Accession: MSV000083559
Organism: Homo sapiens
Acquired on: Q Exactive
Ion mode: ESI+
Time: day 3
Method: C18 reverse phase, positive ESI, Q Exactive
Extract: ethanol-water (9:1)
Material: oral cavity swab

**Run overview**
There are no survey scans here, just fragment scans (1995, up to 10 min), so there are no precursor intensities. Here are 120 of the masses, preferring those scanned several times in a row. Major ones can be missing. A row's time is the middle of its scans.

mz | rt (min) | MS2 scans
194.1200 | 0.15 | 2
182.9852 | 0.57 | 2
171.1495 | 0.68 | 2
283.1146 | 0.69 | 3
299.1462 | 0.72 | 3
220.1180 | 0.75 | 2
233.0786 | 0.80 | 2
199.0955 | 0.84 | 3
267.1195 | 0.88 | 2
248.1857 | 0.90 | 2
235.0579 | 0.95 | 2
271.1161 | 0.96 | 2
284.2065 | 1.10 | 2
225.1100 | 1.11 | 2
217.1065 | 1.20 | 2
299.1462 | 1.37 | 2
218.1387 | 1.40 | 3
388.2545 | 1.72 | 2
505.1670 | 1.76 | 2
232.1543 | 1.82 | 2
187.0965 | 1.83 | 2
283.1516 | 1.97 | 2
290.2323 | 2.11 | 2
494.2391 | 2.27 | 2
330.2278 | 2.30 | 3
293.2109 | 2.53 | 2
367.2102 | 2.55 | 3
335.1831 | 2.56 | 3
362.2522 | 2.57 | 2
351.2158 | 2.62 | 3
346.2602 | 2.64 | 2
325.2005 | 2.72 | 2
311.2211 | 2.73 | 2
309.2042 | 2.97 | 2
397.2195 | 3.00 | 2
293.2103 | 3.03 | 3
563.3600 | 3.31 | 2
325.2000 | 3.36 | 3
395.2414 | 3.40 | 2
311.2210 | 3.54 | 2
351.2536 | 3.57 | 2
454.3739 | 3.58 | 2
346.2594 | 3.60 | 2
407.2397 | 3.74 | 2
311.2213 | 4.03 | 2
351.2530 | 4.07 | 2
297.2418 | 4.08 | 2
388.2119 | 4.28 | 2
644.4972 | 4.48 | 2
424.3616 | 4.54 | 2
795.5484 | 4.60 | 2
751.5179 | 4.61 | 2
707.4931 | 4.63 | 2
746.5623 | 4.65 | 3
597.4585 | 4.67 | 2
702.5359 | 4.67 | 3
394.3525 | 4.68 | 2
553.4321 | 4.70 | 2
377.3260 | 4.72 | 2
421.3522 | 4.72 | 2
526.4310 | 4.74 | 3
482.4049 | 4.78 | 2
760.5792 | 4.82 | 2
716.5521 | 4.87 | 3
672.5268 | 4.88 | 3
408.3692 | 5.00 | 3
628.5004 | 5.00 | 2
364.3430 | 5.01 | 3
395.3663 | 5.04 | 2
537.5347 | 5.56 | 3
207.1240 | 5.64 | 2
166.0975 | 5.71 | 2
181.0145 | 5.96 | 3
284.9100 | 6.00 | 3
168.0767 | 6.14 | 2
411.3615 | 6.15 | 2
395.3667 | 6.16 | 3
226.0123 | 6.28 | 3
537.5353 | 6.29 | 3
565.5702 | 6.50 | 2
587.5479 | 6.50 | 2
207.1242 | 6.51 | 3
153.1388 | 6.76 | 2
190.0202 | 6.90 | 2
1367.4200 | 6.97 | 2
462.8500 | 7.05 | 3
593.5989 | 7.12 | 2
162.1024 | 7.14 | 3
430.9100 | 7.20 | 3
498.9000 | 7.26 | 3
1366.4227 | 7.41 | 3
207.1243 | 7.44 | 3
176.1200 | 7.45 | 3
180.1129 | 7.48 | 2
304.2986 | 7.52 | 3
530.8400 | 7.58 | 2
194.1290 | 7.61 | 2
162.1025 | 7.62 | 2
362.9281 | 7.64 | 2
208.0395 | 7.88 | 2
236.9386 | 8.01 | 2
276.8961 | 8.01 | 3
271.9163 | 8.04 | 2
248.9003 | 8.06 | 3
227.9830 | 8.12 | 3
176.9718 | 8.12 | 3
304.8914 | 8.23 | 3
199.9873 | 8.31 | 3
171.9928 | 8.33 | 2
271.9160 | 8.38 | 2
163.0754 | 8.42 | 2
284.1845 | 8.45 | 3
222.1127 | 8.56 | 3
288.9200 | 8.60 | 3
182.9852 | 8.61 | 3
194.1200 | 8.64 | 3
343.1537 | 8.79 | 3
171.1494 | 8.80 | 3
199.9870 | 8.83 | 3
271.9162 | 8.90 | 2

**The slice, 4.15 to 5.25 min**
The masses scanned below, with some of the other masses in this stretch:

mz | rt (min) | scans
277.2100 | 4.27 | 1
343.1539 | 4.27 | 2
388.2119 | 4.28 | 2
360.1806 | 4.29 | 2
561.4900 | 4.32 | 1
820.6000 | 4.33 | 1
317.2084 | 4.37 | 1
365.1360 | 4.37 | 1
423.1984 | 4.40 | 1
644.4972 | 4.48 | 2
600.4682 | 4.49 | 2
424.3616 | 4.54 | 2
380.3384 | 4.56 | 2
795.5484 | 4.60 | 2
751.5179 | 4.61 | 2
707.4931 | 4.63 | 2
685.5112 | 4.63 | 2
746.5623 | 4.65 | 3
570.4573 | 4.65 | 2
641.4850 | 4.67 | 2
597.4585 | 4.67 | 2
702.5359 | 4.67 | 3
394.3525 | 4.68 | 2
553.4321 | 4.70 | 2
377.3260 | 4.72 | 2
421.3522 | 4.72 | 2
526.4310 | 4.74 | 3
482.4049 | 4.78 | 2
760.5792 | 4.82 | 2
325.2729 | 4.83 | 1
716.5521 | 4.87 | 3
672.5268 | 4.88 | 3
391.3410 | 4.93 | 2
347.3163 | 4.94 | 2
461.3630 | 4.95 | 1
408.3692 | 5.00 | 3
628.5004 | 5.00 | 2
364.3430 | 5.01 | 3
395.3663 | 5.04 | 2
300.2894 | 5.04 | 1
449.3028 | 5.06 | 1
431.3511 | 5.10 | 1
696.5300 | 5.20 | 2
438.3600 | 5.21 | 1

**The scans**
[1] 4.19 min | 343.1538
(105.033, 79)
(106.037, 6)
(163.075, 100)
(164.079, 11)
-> Tentatively Di(propylene glycol) dibenzoate, CC(COCC(C)OC(=O)c1ccccc1)OC(=O)c1ccccc1 (C20H22O5, [M+H]+). Confidence 0.61. Likely class: Benzene and substituted derivatives.
Candidates for C20H22O5 [M+H]+, with the chance of each:
0.61 Di(propylene glycol) dibenzoate, CC(COCC(C)OC(=O)c1ccccc1)OC(=O)c1ccccc1
0.11 2-(2-benzoyloxypropoxy)propyl benzoate, CC(COC(=O)c1ccccc1)OCC(C)OC(=O)c1ccccc1
0.10 3-(3-benzoyloxypropoxy)propyl benzoate, O=C(OCCCOCCCOC(=O)c1ccccc1)c1ccccc1
0.09 2-(1-benzoyloxypropan-2-yloxy)propyl benzoate, CC(COC(=O)c1ccccc1)OC(C)COC(=O)c1ccccc1
0.09 other
Peak assignments:
105.033 C7H5O+
163.075 C10H11O2+

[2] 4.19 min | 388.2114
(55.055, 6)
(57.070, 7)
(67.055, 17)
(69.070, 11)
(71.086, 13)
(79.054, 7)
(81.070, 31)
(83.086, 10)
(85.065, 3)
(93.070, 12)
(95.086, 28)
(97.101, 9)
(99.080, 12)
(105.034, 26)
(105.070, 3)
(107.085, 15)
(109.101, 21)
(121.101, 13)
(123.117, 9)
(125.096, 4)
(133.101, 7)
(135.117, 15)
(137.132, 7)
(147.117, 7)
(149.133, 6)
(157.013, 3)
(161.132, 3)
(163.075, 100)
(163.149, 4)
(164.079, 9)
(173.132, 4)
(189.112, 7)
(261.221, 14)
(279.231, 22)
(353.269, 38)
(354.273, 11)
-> Composition C22H30NO5+; not identified further. A better scan would help confirm this. Confidence 0.96.
Peak assignments:
55.055 C4H7+
57.070 C4H9+
67.055 C5H7+
69.070 C5H9+
71.086 C5H11+
79.054 C6H7+
81.070 C6H9+
83.086 C6H11+
93.070 C7H9+
95.086 C7H11+
97.101 C7H13+
99.080 C6H11O+
105.034 C7H5O+
107.085 C8H11+
109.101 C8H13+
121.101 C9H13+
123.117 C9H15+
133.101 C10H13+
135.117 C10H15+
137.132 C10H17+
147.117 C11H15+
149.133 C11H17+
163.075 C10H11O2+
189.112 C9H17O4+

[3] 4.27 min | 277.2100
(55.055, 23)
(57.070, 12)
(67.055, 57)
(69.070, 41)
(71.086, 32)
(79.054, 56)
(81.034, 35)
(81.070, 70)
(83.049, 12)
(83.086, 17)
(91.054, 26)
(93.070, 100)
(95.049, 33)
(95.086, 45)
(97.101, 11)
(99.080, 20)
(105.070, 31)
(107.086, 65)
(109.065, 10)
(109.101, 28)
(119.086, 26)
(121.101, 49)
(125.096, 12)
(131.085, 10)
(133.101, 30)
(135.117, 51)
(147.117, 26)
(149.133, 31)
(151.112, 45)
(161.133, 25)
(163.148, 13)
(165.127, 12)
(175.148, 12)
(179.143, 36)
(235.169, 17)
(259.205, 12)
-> Low-mass fragments fit 71.086 C5H11+, 69.070 C5H9+, 67.055 C5H7+, 57.070 C4H9+, 55.055 C4H7+. Tentative formulas, best first: C13H29N2O4+, score 0.09. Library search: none.

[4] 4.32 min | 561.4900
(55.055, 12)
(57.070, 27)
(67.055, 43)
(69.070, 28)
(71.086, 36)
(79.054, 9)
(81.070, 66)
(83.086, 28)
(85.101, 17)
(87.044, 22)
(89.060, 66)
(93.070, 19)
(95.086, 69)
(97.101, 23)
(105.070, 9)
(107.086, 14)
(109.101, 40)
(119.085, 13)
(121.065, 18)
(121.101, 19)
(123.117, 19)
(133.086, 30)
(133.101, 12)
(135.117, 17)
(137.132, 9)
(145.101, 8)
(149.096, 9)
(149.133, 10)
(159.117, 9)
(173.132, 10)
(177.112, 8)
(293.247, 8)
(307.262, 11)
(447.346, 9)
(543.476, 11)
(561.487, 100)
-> Tentative composition C36H65O4+. Confidence 0.56.
Peak assignments:
55.055 C4H7+
57.070 C4H9+
67.055 C5H7+
69.070 C5H9+
71.086 C5H11+
79.054 C6H7+
81.070 C6H9+
83.086 C6H11+
85.101 C6H13+
87.044 C4H7O2+
93.070 C7H9+
95.086 C7H11+
97.101 C7H13+
105.070 C8H9+
107.086 C8H11+
109.101 C8H13+
119.085 C9H11+
121.065 C8H9O+
121.101 C9H13+
123.117 C9H15+
133.101 C10H13+
135.117 C10H15+
137.132 C10H17+
145.101 C11H13+
149.096 C10H13O+
149.133 C11H17+
159.117 C12H15+
173.132 C13H17+
293.247 C19H33O2+
307.262 C20H35O2+
447.346 C28H47O4+
543.476 C36H63O3+ (loss of H2O)
561.487 C36H65O4+ (precursor)

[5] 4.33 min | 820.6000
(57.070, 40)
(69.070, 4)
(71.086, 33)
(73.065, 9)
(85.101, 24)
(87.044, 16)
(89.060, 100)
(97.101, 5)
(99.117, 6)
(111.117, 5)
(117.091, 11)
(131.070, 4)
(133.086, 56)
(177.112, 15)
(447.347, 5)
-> Ion C40H86NO15+, likely [M+NH4]+ of C40H82O15; structure open. Confidence 0.88.
Candidates for C40H82O15 [M+NH4]+, with the chance of each:
0.42 CCCCCCCCCCCCOCCOCCOCCOCCOCCOCCOCCOCCOCCOCCOCCOCCOCCOCCO
0.58 other
Peak assignments:
57.070 C4H9+
69.070 C5H9+
71.086 C5H11+
73.065 C4H9O+
85.101 C6H13+
87.044 C4H7O2+
89.060 C4H9O2+
97.101 C7H13+
99.117 C7H15+
111.117 C8H15+
117.091 C6H13O2+
131.070 C6H11O3+
133.086 C6H13O3+
177.112 C8H17O4+
447.347 C28H47O4+

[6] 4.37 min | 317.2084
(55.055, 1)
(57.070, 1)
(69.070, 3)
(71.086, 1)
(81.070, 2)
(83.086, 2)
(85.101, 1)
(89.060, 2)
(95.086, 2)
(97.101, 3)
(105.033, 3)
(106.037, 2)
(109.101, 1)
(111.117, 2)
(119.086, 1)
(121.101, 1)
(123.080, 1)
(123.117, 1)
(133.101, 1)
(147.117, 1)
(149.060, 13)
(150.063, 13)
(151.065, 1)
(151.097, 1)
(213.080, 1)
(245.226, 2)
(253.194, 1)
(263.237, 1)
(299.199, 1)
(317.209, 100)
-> Tentative composition C18H30NaO3+. Another ion of the same compound would help confirm this. Confidence 0.77.
Peak assignments:
55.055 C4H7+
57.070 C4H9+
69.070 C5H9+
71.086 C5H11+
81.070 C6H9+
83.086 C6H11+
85.101 C6H13+
95.086 C7H11+
97.101 C7H13+
105.033 C7H5O+
109.101 C8H13+
111.117 C8H15+
119.086 C9H11+
121.101 C9H13+
123.080 C8H11O+
123.117 C9H15+
133.101 C10H13+
147.117 C11H15+
149.060 C9H9O2+
299.199 C18H28NaO2+ (loss of H2O)
317.209 C18H30NaO3+ (precursor)

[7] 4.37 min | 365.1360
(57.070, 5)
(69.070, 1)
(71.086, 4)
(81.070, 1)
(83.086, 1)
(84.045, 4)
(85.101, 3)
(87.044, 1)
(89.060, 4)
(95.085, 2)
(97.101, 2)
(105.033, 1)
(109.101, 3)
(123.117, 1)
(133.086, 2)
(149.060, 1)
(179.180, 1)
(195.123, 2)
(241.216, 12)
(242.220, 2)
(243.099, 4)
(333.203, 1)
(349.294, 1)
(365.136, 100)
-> Ion C20H22NaO5+, likely [M+Na]+ of C20H22O5; structure open. A better scan would help confirm this. Confidence 0.87.
Peak assignments:
57.070 C4H9+
69.070 C5H9+
71.086 C5H11+
81.070 C6H9+
83.086 C6H11+
85.101 C6H13+
87.044 C4H7O2+
95.085 C7H11+
97.101 C7H13+
105.033 C7H5O+
109.101 C8H13+
123.117 C9H15+
149.060 C9H9O2+
243.099 C13H16NaO3+
365.136 C20H22NaO5+ (precursor)

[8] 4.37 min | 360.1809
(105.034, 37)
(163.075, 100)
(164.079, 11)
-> Tentatively Di(propylene glycol) dibenzoate, CC(COCC(C)OC(=O)c1ccccc1)OC(=O)c1ccccc1 (C20H22O5, [M+NH4]+). Confidence 0.63. Likely class: Benzene and substituted derivatives.
Candidates for C20H22O5 [M+NH4]+, with the chance of each:
0.63 Di(propylene glycol) dibenzoate, CC(COCC(C)OC(=O)c1ccccc1)OC(=O)c1ccccc1
0.14 2-(2-benzoyloxypropoxy)propyl benzoate, CC(COC(=O)c1ccccc1)OCC(C)OC(=O)c1ccccc1
0.06 2-(1-benzoyloxypropan-2-yloxy)propyl benzoate, CC(COC(=O)c1ccccc1)OC(C)COC(=O)c1ccccc1
0.04 3-(3-benzoyloxypropoxy)propyl benzoate, O=C(OCCCOCCCOC(=O)c1ccccc1)c1ccccc1
0.13 other
Peak assignments:
105.034 C7H5O+
163.075 C10H11O2+

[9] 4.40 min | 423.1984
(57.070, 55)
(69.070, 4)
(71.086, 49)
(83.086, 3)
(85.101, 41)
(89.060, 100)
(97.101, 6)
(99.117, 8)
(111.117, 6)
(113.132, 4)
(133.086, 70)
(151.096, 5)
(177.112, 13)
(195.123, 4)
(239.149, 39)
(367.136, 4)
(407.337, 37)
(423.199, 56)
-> Ion C20H32NaO8+, likely [M+Na]+ of C20H32O8; structure open. Confidence 0.92. Likely class: Carboxylic acids and derivatives. Another ion of the same compound would help confirm this.
Peak assignments:
57.070 C4H9+
71.086 C5H11+
85.101 C6H13+
89.060 C4H9O2+
97.101 C7H13+
99.117 C7H15+
111.117 C8H15+
133.086 C6H13O3+
151.096 C6H15O4+
177.112 C8H17O4+
239.149 C10H23O6+
367.136 C16H24NaO8+ (loss of C4H8)
423.199 C20H32NaO8+ (precursor)

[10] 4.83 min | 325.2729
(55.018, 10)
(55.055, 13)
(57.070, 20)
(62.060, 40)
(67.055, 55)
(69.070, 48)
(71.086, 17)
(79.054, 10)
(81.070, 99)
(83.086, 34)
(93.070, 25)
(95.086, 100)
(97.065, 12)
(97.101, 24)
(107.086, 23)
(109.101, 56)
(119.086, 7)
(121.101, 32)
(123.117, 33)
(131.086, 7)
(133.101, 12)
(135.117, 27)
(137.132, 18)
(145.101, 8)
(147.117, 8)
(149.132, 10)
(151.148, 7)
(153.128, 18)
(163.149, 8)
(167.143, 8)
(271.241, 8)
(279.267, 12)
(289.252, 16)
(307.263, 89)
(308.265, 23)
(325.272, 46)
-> Composition C20H37O3+; not identified further. Confidence 1.00.
Peak assignments:
55.018 C3H3O+
55.055 C4H7+
57.070 C4H9+
67.055 C5H7+
69.070 C5H9+
71.086 C5H11+
79.054 C6H7+
81.070 C6H9+
83.086 C6H11+
93.070 C7H9+
95.086 C7H11+
97.065 C6H9O+
97.101 C7H13+
107.086 C8H11+
109.101 C8H13+
119.086 C9H11+
121.101 C9H13+
123.117 C9H15+
131.086 C10H11+
133.101 C10H13+
135.117 C10H15+
137.132 C10H17+
145.101 C11H13+
147.117 C11H15+
149.132 C11H17+
151.148 C11H19+
153.128 C10H17O+
163.149 C12H19+
167.143 C11H19O+
271.241 C20H31+ (loss of 3 H2O)
279.267 C19H35O+ (loss of CH2O2)
289.252 C20H33O+ (loss of 2 H2O)
307.263 C20H35O2+ (loss of H2O)
325.272 C20H37O3+ (precursor)

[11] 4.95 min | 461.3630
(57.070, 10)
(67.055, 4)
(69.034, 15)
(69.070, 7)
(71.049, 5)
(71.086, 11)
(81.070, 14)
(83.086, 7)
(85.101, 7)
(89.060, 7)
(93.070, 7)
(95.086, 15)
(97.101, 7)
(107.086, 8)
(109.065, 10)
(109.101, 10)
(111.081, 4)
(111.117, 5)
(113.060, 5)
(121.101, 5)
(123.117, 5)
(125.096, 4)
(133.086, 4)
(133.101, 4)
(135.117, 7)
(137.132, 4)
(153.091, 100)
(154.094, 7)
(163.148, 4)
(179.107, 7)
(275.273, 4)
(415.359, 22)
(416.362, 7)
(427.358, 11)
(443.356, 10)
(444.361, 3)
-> Composition C29H49O4+; not identified further. Confidence 0.99.
Peak assignments:
57.070 C4H9+
67.055 C5H7+
69.034 C4H5O+
69.070 C5H9+
71.049 C4H7O+
71.086 C5H11+
81.070 C6H9+
83.086 C6H11+
85.101 C6H13+
93.070 C7H9+
95.086 C7H11+
97.101 C7H13+
107.086 C8H11+
109.065 C7H9O+
109.101 C8H13+
111.117 C8H15+
113.060 C6H9O2+
121.101 C9H13+
123.117 C9H15+
135.117 C10H15+
153.091 C9H13O2+
179.107 C11H15O2+
275.273 C20H35+
415.359 C28H47O2+ (loss of CH2O2)

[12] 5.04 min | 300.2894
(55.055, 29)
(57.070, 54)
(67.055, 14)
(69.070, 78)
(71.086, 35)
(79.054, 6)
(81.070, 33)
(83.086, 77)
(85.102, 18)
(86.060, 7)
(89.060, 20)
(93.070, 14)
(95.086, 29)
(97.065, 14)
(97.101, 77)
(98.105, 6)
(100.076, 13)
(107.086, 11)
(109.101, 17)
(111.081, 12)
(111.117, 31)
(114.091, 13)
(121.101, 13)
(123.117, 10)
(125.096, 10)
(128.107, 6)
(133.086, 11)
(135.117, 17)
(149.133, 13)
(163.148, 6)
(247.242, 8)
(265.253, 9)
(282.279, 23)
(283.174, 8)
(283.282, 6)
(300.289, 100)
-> Composition C18H38NO2+; not identified further. Confidence 1.00. Likely class: Fatty Acyls.
Peak assignments:
55.055 C4H7+
57.070 C4H9+
67.055 C5H7+
69.070 C5H9+
71.086 C5H11+
79.054 C6H7+
81.070 C6H9+
83.086 C6H11+
85.102 C6H13+
86.060 C4H8NO+
93.070 C7H9+
95.086 C7H11+
97.065 C6H9O+
97.101 C7H13+
100.076 C5H10NO+
107.086 C8H11+
109.101 C8H13+
111.081 C7H11O+
111.117 C8H15+
114.091 C6H12NO+
121.101 C9H13+
123.117 C9H15+
125.096 C8H13O+
128.107 C7H14NO+
135.117 C10H15+
149.133 C11H17+
163.148 C12H19+
247.242 C18H31+ (loss of 2 H2O + NH3)
265.253 C18H33O+ (loss of H2O + NH3)
282.279 C18H36NO+ (loss of H2O)
300.289 C18H38NO2+ (precursor)

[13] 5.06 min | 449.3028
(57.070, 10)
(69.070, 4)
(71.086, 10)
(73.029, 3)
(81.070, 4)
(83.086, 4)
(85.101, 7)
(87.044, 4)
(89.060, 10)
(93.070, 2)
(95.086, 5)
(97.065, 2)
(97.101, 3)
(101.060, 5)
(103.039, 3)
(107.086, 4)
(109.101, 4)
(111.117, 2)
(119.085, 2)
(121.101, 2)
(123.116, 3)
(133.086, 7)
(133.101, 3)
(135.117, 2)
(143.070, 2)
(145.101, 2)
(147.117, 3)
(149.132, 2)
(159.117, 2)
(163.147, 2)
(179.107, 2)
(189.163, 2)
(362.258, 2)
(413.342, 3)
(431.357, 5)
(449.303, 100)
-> Ion C28H42NaO3+, likely [M+Na]+ of C28H42O3; structure open. Another ion of the same compound would help confirm this. Confidence 0.92.
Peak assignments:
57.070 C4H9+
69.070 C5H9+
71.086 C5H11+
73.029 C3H5O2+
81.070 C6H9+
83.086 C6H11+
85.101 C6H13+
87.044 C4H7O2+
93.070 C7H9+
95.086 C7H11+
97.065 C6H9O+
97.101 C7H13+
101.060 C5H9O2+
103.039 C4H7O3+
107.086 C8H11+
109.101 C8H13+
111.117 C8H15+
119.085 C9H11+
121.101 C9H13+
123.116 C9H15+
133.101 C10H13+
135.117 C10H15+
143.070 C7H11O3+
145.101 C11H13+
147.117 C11H15+
149.132 C11H17+
159.117 C12H15+
163.147 C12H19+
179.107 C11H15O2+
189.163 C14H21+
449.303 C28H42NaO3+ (precursor)

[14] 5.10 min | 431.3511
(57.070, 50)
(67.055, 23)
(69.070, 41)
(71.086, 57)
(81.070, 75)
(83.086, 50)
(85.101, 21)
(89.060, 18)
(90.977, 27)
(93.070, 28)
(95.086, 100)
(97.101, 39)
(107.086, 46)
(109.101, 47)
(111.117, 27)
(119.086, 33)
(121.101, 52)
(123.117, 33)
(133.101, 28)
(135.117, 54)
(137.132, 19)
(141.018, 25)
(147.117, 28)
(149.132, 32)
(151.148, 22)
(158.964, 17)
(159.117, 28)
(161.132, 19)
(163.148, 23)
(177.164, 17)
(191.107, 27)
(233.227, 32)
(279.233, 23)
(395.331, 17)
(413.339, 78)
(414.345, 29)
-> Level 3: related to the [M+H]+ ion of Ergosterol peroxide, CC(C)C(C)C=CC(C)C1CCC2C1(C)CCC1C23C=CC2(CC(O)CCC12C)OO3, with +H2 (+2.0157 Da). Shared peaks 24, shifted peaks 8. That gives C28H46O3 ([M+H]+). Treat the relationship as a lead only.
Peak assignments:
57.070 C4H9+
67.055 C5H7+
69.070 C5H9+
71.086 C5H11+
81.070 C6H9+
83.086 C6H11+
85.101 C6H13+
93.070 C7H9+
95.086 C7H11+
97.101 C7H13+
107.086 C8H11+
109.101 C8H13+
111.117 C8H15+
119.086 C9H11+
121.101 C9H13+
123.117 C9H15+
133.101 C10H13+
135.117 C10H15+
137.132 C10H17+
147.117 C11H15+
149.132 C11H17+
151.148 C11H19+
159.117 C12H15+
161.132 C12H17+
163.148 C12H19+
177.164 C13H21+
191.107 C12H15O2+
395.331 C28H43O+ (loss of 2 H2O)
413.339 C28H45O2+ (loss of H2O)

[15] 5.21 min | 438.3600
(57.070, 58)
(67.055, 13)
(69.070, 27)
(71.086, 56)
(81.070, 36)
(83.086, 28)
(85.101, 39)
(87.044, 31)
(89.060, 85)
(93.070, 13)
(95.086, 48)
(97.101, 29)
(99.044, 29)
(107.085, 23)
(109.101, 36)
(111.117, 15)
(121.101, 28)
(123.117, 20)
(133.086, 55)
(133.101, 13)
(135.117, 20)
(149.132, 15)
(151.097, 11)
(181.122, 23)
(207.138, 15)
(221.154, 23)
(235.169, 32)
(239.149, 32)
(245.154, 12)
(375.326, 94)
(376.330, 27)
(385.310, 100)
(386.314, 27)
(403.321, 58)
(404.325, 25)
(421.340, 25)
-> Ion C26H48NO4+, likely [M+NH4]+ of C26H44O4; structure open. Confidence 0.98.
Peak assignments:
57.070 C4H9+
67.055 C5H7+
69.070 C5H9+
71.086 C5H11+
81.070 C6H9+
83.086 C6H11+
85.101 C6H13+
87.044 C4H7O2+
93.070 C7H9+
95.086 C7H11+
97.101 C7H13+
99.044 C5H7O2+
107.085 C8H11+
109.101 C8H13+
111.117 C8H15+
121.101 C9H13+
123.117 C9H15+
133.101 C10H13+
135.117 C10H15+
149.132 C11H17+
151.097 C6H15O4+
181.122 C11H17O2+
207.138 C13H19O2+
221.154 C14H21O2+
235.169 C15H23O2+
375.326 C25H43O2+ (loss of CH5NO2)
385.310 C26H41O2+ (loss of 2 H2O + NH3)
403.321 C26H43O3+ (loss of H2O + NH3)

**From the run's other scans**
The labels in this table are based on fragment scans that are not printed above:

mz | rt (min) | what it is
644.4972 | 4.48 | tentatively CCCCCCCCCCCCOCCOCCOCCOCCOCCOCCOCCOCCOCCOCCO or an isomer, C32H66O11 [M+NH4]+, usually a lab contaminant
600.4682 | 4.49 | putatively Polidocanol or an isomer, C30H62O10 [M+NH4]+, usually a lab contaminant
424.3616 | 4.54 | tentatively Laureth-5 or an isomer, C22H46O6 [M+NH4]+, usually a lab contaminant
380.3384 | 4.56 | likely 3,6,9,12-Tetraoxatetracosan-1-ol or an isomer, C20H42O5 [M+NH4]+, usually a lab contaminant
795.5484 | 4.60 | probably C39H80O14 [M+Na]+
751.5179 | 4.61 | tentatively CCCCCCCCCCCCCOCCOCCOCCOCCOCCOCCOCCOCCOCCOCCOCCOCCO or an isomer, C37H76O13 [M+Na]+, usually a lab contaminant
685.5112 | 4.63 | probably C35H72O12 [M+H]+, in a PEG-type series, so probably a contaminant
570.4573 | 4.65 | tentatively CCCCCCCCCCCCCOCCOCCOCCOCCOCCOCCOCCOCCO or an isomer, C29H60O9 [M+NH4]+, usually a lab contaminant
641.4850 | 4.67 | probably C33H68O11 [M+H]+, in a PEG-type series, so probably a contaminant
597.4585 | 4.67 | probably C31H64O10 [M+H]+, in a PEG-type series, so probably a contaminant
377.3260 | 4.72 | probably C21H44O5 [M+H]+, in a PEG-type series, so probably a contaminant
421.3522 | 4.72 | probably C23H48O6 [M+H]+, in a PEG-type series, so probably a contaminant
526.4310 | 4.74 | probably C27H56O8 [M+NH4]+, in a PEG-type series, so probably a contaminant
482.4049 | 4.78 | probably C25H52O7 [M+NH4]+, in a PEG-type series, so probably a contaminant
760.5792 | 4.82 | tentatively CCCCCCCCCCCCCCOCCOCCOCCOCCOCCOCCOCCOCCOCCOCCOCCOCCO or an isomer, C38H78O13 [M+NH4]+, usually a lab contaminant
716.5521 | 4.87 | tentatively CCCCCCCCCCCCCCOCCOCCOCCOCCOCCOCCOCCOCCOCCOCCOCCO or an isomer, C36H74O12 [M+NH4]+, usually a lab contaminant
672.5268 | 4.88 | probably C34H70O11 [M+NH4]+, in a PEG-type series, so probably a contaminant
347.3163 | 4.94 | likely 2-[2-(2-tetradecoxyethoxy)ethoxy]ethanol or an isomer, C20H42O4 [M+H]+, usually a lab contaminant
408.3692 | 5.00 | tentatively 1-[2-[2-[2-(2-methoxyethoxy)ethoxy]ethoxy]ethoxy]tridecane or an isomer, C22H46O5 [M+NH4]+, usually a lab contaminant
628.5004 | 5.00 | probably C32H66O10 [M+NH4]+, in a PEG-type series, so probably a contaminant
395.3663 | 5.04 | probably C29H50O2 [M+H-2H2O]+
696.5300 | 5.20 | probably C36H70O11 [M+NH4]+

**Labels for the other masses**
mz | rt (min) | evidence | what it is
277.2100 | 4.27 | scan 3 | unlabelled
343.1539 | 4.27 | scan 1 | tentatively Di(propylene glycol) dibenzoate, C20H22O5 [M+H]+, usually a lab contaminant
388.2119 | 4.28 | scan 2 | probably C22H30NO5+
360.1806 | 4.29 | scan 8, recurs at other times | tentatively Di(propylene glycol) dibenzoate, C20H22O5 [M+NH4]+, usually a lab contaminant (perhaps background, or a peak's tail)
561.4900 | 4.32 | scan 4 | tentatively C36H65O4+
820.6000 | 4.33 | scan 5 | probably C40H82O15 [M+NH4]+
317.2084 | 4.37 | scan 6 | tentatively C18H30NaO3+
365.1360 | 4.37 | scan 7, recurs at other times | probably C20H22O5 [M+Na]+ (perhaps background, or a peak's tail)
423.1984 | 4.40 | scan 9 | probably C20H32O8 [M+Na]+
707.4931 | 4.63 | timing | probably [M+Na]+ of the molecule that gives 685.5112 (C35H72O12), in a PEG-type series, so probably a contaminant
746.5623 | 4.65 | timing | probably [M+NH4]+ of the molecule that gives 751.5179 (C37H76O13), usually a lab contaminant
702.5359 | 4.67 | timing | probably [M+NH4]+ of the molecule that gives 685.5112 (C35H72O12), in a PEG-type series, so probably a contaminant
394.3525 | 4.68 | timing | probably [M+NH4]+ of the molecule that gives 377.3260 (C21H44O5), in a PEG-type series, so probably a contaminant
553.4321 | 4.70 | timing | probably [M+H]+ of the molecule that gives 570.4573 (tentatively CCCCCCCCCCCCCOCCOCCOCCOCCOCCOCCOCCOCCO or an isomer), usually a lab contaminant
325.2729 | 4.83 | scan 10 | C20H37O3+
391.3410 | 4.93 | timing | probably [M+H]+ of the molecule that gives 408.3692 (C22H46O5), usually a lab contaminant
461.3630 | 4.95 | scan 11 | C29H49O4+
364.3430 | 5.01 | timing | probably [M+NH4]+ of the molecule that gives 347.3163 (likely 2-[2-(2-tetradecoxyethoxy)ethoxy]ethanol or an isomer), usually a lab contaminant
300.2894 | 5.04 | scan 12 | C18H38NO2+
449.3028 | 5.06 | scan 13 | probably C28H42O3 [M+Na]+
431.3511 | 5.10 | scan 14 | probably C28H46O3 [M+H]+
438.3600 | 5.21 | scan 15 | probably C26H44O4 [M+NH4]+

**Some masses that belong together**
- At 4.61 min, 2 masses probably come from one molecule, tentatively CCCCCCCCCCCCCOCCOCCOCCOCCOCCOCCOCCOCCOCCOCCOCCOCCO or an isomer (C37H76O13), usually a lab contaminant: 751.5179 [M+Na]+ and 746.5623 [M+NH4]+.
- At 4.63 min, 3 masses probably come from one molecule, C35H72O12, in a PEG-type series, so probably a contaminant: 685.5112 [M+H]+, 707.4931 [M+Na]+ and 702.5359 [M+NH4]+.
- At 4.65 min, 2 masses probably come from one molecule, tentatively CCCCCCCCCCCCCOCCOCCOCCOCCOCCOCCOCCOCCO or an isomer (C29H60O9), usually a lab contaminant: 570.4573 [M+NH4]+ and 553.4321 [M+H]+.
- At 4.72 min, 2 masses probably come from one molecule, C21H44O5, in a PEG-type series, so probably a contaminant: 377.3260 [M+H]+ and 394.3525 [M+NH4]+.
- At 4.94 min, 2 masses probably come from one molecule, likely 2-[2-(2-tetradecoxyethoxy)ethoxy]ethanol or an isomer (C20H42O4), usually a lab contaminant: 347.3163 [M+H]+ and 364.3430 [M+NH4]+.
- At 5.00 min, 2 masses probably come from one molecule, tentatively 1-[2-[2-[2-(2-methoxyethoxy)ethoxy]ethoxy]ethoxy]tridecane or an isomer (C22H46O5), usually a lab contaminant: 408.3692 [M+NH4]+ and 391.3410 [M+H]+.